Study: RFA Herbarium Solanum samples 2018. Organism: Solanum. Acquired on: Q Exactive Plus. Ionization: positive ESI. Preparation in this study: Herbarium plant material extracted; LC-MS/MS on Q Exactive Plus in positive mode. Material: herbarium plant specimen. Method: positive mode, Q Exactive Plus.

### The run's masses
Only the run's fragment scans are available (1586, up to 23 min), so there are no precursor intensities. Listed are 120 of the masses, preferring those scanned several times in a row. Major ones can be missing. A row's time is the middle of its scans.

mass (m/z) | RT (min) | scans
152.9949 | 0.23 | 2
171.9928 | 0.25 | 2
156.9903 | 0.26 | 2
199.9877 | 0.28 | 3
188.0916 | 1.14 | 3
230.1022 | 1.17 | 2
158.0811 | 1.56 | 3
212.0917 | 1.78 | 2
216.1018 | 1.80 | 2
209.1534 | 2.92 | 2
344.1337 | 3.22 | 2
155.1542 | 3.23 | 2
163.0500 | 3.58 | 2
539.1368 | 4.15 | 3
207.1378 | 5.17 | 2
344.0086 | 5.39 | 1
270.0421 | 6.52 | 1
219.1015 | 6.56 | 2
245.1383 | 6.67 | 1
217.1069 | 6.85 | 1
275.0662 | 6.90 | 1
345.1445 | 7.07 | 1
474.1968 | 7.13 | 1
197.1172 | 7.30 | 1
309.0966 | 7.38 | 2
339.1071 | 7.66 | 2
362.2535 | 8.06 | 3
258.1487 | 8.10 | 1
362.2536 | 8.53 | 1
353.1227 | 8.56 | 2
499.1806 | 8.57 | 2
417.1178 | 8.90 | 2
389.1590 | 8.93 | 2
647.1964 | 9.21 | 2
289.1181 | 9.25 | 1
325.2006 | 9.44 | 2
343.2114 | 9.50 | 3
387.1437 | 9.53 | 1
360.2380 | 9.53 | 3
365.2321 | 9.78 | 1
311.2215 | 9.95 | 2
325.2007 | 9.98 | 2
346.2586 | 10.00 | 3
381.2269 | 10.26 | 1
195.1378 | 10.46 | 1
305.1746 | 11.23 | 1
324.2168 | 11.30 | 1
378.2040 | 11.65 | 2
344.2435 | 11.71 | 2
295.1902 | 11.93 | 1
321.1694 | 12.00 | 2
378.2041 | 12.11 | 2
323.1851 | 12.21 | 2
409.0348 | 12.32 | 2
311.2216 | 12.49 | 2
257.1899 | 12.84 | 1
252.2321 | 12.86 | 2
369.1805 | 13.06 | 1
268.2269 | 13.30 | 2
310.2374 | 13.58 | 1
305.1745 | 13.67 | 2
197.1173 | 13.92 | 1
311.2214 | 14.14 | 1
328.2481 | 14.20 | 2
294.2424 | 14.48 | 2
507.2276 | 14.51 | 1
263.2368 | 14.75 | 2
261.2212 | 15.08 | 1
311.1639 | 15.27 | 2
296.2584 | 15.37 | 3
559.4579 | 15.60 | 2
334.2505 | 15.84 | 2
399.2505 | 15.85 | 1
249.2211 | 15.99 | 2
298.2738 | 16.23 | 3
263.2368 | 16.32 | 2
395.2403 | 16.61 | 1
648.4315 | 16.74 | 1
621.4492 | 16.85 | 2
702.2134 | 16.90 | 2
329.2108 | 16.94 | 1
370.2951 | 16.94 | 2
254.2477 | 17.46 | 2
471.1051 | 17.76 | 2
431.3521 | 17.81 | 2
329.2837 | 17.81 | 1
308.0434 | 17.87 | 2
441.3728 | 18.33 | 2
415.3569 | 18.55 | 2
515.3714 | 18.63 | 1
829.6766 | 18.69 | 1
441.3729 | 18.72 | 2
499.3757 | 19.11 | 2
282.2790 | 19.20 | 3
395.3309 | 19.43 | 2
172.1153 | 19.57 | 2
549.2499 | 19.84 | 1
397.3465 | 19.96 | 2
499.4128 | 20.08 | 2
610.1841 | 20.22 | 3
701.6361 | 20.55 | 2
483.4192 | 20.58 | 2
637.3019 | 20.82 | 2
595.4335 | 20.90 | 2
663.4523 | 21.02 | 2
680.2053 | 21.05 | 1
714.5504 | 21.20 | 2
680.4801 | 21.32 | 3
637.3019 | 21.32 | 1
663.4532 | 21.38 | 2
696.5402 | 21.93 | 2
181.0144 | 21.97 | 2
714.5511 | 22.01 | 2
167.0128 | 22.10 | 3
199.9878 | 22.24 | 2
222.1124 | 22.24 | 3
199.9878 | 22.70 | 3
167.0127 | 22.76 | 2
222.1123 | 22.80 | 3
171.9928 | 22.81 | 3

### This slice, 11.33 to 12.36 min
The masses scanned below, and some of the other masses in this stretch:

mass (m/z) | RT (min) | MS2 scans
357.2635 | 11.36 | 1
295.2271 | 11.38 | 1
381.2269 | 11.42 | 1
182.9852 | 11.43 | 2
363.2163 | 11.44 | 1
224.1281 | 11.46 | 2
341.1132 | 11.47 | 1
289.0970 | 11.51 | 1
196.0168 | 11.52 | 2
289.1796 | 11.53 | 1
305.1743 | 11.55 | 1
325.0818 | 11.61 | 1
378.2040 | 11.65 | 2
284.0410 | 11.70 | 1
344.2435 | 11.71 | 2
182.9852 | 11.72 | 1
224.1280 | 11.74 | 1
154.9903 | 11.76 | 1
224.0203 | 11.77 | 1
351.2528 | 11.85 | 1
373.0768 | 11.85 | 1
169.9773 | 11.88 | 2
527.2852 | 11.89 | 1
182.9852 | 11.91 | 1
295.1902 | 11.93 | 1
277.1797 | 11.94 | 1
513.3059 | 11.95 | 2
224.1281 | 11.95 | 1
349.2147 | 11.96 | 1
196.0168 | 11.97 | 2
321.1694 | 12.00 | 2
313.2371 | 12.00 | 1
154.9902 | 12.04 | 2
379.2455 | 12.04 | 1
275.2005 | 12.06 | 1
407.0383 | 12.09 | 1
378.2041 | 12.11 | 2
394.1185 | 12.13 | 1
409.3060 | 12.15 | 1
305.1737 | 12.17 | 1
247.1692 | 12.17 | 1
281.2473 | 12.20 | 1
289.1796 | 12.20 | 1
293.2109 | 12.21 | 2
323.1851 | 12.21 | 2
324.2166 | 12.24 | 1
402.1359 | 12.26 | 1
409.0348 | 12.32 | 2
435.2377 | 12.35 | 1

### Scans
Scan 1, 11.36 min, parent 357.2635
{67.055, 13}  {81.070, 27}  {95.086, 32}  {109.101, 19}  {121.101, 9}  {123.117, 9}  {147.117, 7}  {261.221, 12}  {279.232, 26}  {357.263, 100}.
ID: Likely formula C20H36O5 ([M+H]+, ion C20H37O5+).
Peaks: 67.055 C5H7+; 81.070 C6H9+; 95.086 C7H11+; 109.101 C8H13+; 121.101 C9H13+; 123.117 C9H15+; 147.117 C11H15+; 261.221 C18H29O+; 279.232 C18H31O2+ loss of C2H6O3; 357.263 C20H37O5+ (precursor)

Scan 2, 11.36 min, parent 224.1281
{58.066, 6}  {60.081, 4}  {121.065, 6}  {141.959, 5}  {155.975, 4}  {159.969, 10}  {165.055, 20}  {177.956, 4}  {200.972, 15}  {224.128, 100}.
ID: Tentative composition C12H18NO3+.

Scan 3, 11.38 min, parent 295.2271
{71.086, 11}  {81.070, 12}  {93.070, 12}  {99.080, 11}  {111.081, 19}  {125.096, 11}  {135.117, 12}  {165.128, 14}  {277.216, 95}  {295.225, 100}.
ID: Ion formula C18H31O3+; adduct and structure open.
Peaks: 71.086 C5H11+; 81.070 C6H9+; 93.070 C7H9+; 99.080 C6H11O+; 111.081 C7H11O+; 125.096 C8H13O+; 135.117 C10H15+; 165.128 C11H17O+; 277.216 C18H29O2+ loss of H2O; 295.225 C18H31O3+ (precursor)

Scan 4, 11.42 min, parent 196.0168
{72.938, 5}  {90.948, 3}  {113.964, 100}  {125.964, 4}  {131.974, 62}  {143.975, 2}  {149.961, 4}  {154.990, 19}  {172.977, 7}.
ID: Likely inorganic or metal-containing ion.

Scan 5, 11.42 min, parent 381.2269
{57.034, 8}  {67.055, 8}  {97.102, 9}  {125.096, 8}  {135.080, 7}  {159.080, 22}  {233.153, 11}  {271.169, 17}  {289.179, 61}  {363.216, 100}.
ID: A weak lead: MG 18:5;O2, C21H32O6, [M+H]+.
Peaks: 57.034 C3H5O+; 67.055 C5H7+; 97.102 C7H13+; 125.096 C8H13O+; 135.080 C9H11O+; 159.080 C11H11O+; 233.153 C15H21O2+; 271.169 C18H23O2+; 289.179 C18H25O3+ loss of C3H8O3; 363.216 C21H31O5+ loss of H2O

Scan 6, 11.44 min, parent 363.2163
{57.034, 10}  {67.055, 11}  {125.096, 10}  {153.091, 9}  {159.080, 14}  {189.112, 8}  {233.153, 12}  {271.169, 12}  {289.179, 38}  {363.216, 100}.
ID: Appears at about the same time as scan 5, and the two masses fit one molecule, C21H32O6, as [M+H]+ there and [M+H-H2O]+ here. That would make the ion C21H31O5+.
Peaks: 57.034 C3H5O+; 67.055 C5H7+; 125.096 C8H13O+; 153.091 C9H13O2+; 159.080 C11H11O+; 189.112 C9H17O4+; 233.153 C15H21O2+; 271.169 C18H23O2+ loss of C3H8O3; 289.179 C18H25O3+ loss of C3H6O2; 363.216 C21H31O5+ (precursor)

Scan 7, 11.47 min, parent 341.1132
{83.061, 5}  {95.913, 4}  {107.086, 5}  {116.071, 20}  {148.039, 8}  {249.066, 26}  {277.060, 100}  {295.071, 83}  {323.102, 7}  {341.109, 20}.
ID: Likely formula C18H16N2O5 ([M+H]+, ion C18H17N2O5+).
Peaks: 83.061 C4H7N2+; 107.086 C8H11+; 116.071 C5H10NO2+; 148.039 C8H6NO2+; 249.066 C15H9N2O2+ loss of C3H8O3; 277.060 C16H9N2O3+; 295.071 C16H11N2O4+ loss of C2H6O

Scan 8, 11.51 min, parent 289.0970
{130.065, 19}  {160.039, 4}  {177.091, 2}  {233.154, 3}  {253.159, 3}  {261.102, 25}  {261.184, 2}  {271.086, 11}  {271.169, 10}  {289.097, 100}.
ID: Likely formula C18H12N2O2 ([M+H]+, ion C18H13N2O2+).
Peaks: 130.065 C9H8N+; 160.039 C9H6NO2+; 261.102 C17H13N2O+ loss of CO; 271.086 C18H11N2O+ loss of H2O; 289.097 C18H13N2O2+ (precursor)

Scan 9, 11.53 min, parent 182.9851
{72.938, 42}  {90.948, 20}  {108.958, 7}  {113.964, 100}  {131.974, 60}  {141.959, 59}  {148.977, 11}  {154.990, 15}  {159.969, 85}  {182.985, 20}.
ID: Likely inorganic or metal-containing ion.

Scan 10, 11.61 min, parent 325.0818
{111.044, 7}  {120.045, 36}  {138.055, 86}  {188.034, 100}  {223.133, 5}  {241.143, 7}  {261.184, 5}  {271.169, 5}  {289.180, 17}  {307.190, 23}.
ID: Candidate ion formulas, none certain: C17H13N2O5+ 0.52. If right, neutral C17H12N2O5, [M+H]+. Under C17H13N2O5+: fragment formulas: 188.034 C10H6NO3+, 138.055 C7H8NO2+, 120.045 C7H6NO+, 111.044 C6H7O2+.

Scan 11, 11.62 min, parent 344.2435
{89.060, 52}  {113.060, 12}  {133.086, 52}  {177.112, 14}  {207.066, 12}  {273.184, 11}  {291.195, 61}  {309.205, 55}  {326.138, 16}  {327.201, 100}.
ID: Tentative composition C18H34NO5+. This ion alone may not settle the call.
Peaks: 113.060 C6H9O2+; 273.184 C18H25O2+; 291.195 C18H27O3+ loss of 2 H2O + NH3; 309.205 C18H29O4+ loss of H2O + NH3

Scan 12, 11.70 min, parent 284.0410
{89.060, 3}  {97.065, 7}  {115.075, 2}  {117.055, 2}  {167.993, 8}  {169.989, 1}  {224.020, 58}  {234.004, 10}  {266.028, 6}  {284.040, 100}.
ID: Likely COC(=O)C(C)(O)CSc1nc2ccccc2s1 (C12H13NO3S2, [M+H]+). Likely class: Benzothiazoles.
Peaks: 97.065 C6H9O+; 115.075 C6H11O2+; 167.993 C7H6NS2+; 224.020 C10H10NOS2+ loss of C2H4O2; 234.004 C11H8NOS2+; 284.040 C12H14NO3S2+ (precursor)
Possible structures for C12H13NO3S2 [M+H]+ (probability): COC(=O)C(C)(O)CSc1nc2ccccc2s1, p=0.77; not listed, p=0.23

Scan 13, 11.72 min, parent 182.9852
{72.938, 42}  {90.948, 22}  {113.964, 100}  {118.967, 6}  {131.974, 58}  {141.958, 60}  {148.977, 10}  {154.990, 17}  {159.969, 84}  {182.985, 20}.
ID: Likely inorganic or metal-containing ion.

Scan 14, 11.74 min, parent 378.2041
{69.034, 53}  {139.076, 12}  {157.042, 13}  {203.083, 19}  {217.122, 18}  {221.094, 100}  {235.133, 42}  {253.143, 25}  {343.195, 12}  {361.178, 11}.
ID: Tentative composition C18H33ClNO5+. This ion alone may not settle the call.
Peaks: 69.034 C4H5O+; 139.076 C8H11O2+; 157.042 C8H10ClO+; 203.083 C10H16ClO2+; 221.094 C10H18ClO3+; 361.178 C18H30ClO5+ loss of NH3

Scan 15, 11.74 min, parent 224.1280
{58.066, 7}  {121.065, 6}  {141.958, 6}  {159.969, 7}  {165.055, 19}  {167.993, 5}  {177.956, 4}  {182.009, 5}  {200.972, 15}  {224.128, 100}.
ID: Tentative composition C12H18NO3+.

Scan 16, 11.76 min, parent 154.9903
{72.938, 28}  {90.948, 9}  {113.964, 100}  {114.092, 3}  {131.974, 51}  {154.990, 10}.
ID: Likely inorganic or metal-containing ion.

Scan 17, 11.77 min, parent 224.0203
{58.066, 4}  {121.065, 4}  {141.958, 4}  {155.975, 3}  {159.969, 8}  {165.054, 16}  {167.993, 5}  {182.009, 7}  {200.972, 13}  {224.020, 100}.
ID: Ion formula C10H10NOS2+; adduct and structure open.

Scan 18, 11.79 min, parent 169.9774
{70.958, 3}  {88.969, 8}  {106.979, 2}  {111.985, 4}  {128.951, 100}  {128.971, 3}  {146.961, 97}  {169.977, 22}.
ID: Likely inorganic or metal-containing ion.

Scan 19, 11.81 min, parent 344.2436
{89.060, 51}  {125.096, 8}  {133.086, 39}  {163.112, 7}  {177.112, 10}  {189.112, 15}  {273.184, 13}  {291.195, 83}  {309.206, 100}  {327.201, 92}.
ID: Tentative composition C18H34NO5+. This ion alone may not settle the call.
Peaks: 125.096 C8H13O+; 163.112 C11H15O+; 189.112 C9H17O4+; 273.184 C18H25O2+; 291.195 C18H27O3+ loss of 2 H2O + NH3; 309.206 C18H29O4+ loss of H2O + NH3

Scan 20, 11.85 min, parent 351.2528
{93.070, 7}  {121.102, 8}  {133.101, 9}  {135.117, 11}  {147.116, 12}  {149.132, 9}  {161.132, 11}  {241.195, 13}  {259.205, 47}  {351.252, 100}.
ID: Ion formula C21H35O4+; adduct and structure open.
Peaks: 93.070 C7H9+; 121.102 C9H13+; 133.101 C10H13+; 135.117 C10H15+; 147.116 C11H15+; 149.132 C11H17+; 161.132 C12H17+; 241.195 C18H25+; 259.205 C18H27O+ loss of C3H8O3; 351.252 C21H35O4+ (precursor)

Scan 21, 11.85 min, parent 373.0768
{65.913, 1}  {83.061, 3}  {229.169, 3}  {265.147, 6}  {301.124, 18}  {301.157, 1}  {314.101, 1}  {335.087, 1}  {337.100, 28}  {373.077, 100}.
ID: Precursor loses HCl to 337.100. By mass alone: 83.061 C4H7N2+.

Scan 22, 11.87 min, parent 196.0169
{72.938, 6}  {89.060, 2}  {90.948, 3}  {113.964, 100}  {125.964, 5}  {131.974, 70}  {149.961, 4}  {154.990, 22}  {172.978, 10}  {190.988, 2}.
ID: Likely inorganic or metal-containing ion.

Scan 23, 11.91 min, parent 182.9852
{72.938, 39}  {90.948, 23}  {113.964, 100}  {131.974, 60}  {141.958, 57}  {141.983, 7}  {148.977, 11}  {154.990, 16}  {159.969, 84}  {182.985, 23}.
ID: Likely inorganic or metal-containing ion.

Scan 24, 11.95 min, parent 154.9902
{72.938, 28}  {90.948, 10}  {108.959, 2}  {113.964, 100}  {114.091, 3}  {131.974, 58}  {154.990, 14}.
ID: Likely inorganic or metal-containing ion.

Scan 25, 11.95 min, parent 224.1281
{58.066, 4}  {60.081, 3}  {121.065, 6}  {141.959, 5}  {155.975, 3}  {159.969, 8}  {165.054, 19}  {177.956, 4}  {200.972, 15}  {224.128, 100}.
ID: Tentative composition C12H18NO3+.

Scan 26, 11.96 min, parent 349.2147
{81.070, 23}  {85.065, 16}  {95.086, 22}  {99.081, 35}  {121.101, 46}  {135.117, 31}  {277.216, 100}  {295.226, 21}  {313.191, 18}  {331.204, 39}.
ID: Precursor loses H2O to 331.204. By mass alone: 135.117 C10H15+, 121.101 C9H13+, 99.081 C6H11O+, 95.086 C7H11+, 85.065 C5H9O+, 81.070 C6H9+.

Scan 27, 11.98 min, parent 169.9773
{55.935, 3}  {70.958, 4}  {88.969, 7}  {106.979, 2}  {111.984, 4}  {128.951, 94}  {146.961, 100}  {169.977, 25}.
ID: Likely inorganic or metal-containing ion.

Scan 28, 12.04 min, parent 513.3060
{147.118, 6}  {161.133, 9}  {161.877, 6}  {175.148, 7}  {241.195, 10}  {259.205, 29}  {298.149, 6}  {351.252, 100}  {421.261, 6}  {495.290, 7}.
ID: Tentative composition C27H45O9+.
Peaks: 147.118 C11H15+; 161.133 C12H17+; 175.148 C13H19+; 241.195 C18H25+; 259.205 C18H27O+; 351.252 C21H35O4+

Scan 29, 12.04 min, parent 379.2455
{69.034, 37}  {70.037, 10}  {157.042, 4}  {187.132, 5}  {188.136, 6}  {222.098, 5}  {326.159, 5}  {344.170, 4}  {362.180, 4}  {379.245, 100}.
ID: Tentative composition C20H36NaO5+. This ion alone may not settle the call.
Peaks: 69.034 C4H5O+; 187.132 C10H19O3+; 379.245 C20H36NaO5+ (precursor)

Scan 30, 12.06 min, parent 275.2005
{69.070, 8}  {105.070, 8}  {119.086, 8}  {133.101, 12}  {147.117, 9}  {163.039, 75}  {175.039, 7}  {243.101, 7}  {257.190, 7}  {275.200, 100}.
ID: Ion formula C18H27O2+; adduct and structure open.

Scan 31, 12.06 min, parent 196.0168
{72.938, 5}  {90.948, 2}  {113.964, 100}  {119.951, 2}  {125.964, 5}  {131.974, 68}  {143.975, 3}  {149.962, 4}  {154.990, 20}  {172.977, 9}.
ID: Likely inorganic or metal-containing ion.

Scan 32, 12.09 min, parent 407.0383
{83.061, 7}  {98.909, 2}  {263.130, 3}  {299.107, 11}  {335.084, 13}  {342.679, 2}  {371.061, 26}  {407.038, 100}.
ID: Precursor loses HCl to 371.061. By mass alone: 83.061 C4H7N2+.

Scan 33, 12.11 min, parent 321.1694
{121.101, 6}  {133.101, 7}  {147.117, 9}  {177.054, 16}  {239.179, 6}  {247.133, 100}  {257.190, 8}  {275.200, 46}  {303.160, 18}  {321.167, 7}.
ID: Ion formula C18H25O5+; adduct and structure open.
Peaks: 121.101 C9H13+; 133.101 C10H13+; 147.117 C11H15+; 177.054 C10H9O3+; 247.133 C15H19O3+ loss of C3H6O2; 303.160 C18H23O4+ loss of H2O; 321.167 C18H25O5+ (precursor)

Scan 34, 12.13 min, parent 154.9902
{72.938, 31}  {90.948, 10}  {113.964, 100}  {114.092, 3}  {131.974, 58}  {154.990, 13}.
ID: Likely inorganic or metal-containing ion.

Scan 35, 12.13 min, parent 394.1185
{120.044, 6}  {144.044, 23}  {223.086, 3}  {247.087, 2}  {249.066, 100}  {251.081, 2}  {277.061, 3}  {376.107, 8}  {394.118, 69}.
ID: Likely formula C24H15N3O3 ([M+H]+, ion C24H16N3O3+).
Peaks: 120.044 C7H6NO+; 144.044 C9H6NO+; 249.066 C15H9N2O2+; 376.107 C24H14N3O2+ loss of H2O; 394.118 C24H16N3O3+ (precursor)

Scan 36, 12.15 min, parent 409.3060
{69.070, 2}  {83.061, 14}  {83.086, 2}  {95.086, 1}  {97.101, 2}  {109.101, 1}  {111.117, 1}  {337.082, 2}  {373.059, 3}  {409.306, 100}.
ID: Candidate ion formulas, none certain: C23H41N2O4+ 0.52. If right, neutral C23H40N2O4, [M+H]+. Under C23H41N2O4+: assigned product ions: 111.117 C8H15+, 109.101 C8H13+, 97.101 C7H13+, 95.086 C7H11+, 83.086 C6H11+, 83.061 C4H7N2+, 69.070 C5H9+.

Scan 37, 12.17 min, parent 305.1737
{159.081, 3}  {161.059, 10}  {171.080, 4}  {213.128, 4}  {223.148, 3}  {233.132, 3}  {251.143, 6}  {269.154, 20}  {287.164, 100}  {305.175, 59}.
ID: Tentative composition C18H25O4+.
Peaks: 161.059 C10H9O2+; 171.080 C12H11O+; 251.143 C18H19O+ loss of 3 H2O; 269.154 C18H21O2+ loss of 2 H2O; 287.164 C18H23O3+ loss of H2O; 305.175 C18H25O4+ (precursor)

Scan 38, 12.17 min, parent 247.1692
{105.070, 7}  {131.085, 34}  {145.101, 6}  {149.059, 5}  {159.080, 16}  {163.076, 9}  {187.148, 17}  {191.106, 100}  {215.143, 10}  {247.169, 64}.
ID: Ion formula C16H23O2+; adduct and structure open.
Peaks: 105.070 C8H9+; 131.085 C10H11+; 145.101 C11H13+; 149.059 C9H9O2+ loss of C7H14; 159.080 C11H11O+ loss of C5H12O; 163.076 C10H11O2+ loss of C6H12; 187.148 C14H19+ loss of C2H4O2; 191.106 C12H15O2+ loss of C4H8; 215.143 C15H19O+ loss of CH4O; 247.169 C16H23O2+ (precursor)

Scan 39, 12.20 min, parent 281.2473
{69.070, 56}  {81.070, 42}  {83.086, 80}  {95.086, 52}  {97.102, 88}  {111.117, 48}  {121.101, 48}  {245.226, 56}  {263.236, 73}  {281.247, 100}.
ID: C18H32O2, seen as [M+H]+: FA 18:2. Compound class: fatty acid.
Peaks: 69.070 C5H9+; 81.070 C6H9+; 83.086 C6H11+; 95.086 C7H11+; 97.102 C7H13+; 111.117 C8H15+; 121.101 C9H13+; 245.226 C18H29+ loss of 2 H2O; 263.236 C18H31O+ loss of H2O; 281.247 C18H33O2+ (precursor)

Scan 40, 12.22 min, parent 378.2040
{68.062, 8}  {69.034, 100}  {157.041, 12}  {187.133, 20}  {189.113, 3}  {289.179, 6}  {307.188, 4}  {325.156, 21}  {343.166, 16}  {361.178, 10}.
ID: Tentative composition C18H33ClNO5+. This ion alone may not settle the call.
Peaks: 69.034 C4H5O+; 157.041 C8H10ClO+; 187.133 C10H19O3+; 325.156 C18H26ClO3+ loss of 2 H2O + NH3; 361.178 C18H30ClO5+ loss of NH3

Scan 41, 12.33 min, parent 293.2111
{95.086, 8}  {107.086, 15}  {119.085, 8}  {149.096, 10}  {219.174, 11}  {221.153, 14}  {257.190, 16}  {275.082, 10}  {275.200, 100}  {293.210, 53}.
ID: Ion formula C18H29O3+; adduct and structure open.
Peaks: 95.086 C7H11+; 107.086 C8H11+; 119.085 C9H11+; 149.096 C10H13O+; 219.174 C15H23O+ loss of C3H6O2; 221.153 C14H21O2+ loss of C4H8O; 257.190 C18H25O+ loss of 2 H2O; 275.200 C18H27O2+ loss of H2O; 293.210 C18H29O3+ (precursor)

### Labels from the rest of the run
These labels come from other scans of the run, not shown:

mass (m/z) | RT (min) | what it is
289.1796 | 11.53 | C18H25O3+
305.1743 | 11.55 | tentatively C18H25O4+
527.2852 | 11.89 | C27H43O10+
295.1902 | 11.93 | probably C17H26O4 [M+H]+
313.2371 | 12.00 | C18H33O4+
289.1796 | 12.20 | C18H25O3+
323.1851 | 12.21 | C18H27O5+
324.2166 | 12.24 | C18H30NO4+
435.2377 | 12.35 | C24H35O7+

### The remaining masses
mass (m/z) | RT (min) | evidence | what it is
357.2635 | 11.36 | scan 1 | probably C20H36O5 [M+H]+
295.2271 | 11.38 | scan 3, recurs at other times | C18H31O3+ (perhaps background, or a peak's tail)
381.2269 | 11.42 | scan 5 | tentatively MG 18:5;O2, C21H32O6 [M+H]+
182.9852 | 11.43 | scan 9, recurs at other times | probably an inorganic or metal-containing ion (perhaps background, or a peak's tail)
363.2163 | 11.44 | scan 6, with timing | probably [M+H-H2O]+ of the molecule that gives 381.2269 (tentatively MG 18:5;O2)
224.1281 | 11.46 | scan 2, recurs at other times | tentatively C12H18NO3+ (perhaps background, or a peak's tail)
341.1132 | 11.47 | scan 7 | probably C18H16N2O5 [M+H]+
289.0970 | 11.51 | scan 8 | probably C18H12N2O2 [M+H]+
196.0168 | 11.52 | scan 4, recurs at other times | probably an inorganic or metal-containing ion (perhaps background, or a peak's tail)
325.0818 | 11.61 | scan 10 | not assigned
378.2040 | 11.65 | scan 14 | tentatively C18H33ClNO5+
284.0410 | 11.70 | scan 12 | likely COC(=O)C(C)(O)CSc1nc2ccccc2s1, C12H13NO3S2 [M+H]+
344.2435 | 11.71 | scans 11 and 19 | tentatively C18H34NO5+
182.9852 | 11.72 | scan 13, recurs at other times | probably an inorganic or metal-containing ion (perhaps background, or a peak's tail)
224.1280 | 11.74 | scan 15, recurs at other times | tentatively C12H18NO3+ (perhaps background, or a peak's tail)
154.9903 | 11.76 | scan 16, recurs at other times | probably an inorganic or metal-containing ion (perhaps background, or a peak's tail)
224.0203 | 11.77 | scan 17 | probably C10H10NOS2+
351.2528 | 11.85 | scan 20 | C21H35O4+
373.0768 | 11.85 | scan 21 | not assigned
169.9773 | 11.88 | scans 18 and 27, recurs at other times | probably an inorganic or metal-containing ion (perhaps background, or a peak's tail)
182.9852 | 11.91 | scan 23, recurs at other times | probably an inorganic or metal-containing ion (perhaps background, or a peak's tail)
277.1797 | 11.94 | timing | probably [M+H-H2O]+ of the molecule that gives 295.1902 (C17H26O4)
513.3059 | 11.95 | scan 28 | tentatively C27H45O9+
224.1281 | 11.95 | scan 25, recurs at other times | tentatively C12H18NO3+ (perhaps background, or a peak's tail)
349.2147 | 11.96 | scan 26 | not assigned
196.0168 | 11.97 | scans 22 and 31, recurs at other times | probably an inorganic or metal-containing ion (perhaps background, or a peak's tail)
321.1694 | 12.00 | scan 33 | C18H25O5+
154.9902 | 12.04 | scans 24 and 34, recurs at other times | probably an inorganic or metal-containing ion (perhaps background, or a peak's tail)
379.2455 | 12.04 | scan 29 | tentatively C20H36NaO5+
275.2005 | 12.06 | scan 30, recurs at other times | probably C18H27O2+ (perhaps background, or a peak's tail)
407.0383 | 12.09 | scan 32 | not assigned
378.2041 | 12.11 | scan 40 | tentatively C18H33ClNO5+
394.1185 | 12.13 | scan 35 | probably C24H15N3O3 [M+H]+
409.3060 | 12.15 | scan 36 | not assigned
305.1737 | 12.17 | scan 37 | tentatively C18H25O4+
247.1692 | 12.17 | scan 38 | C16H23O2+
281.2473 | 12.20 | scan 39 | putatively FA 18:2, C18H32O2 [M+H]+
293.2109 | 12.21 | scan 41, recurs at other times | C18H29O3+ (perhaps background, or a peak's tail)
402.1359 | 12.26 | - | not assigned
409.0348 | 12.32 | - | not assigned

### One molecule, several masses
- At 11.42 min, 2 masses probably come from one molecule, tentatively MG 18:5;O2 (C21H32O6): 381.2269 [M+H]+ and 363.2163 [M+H-H2O]+.
- At 11.93 min, 2 masses probably come from one molecule, C17H26O4: 295.1902 [M+H]+ and 277.1797 [M+H-H2O]+.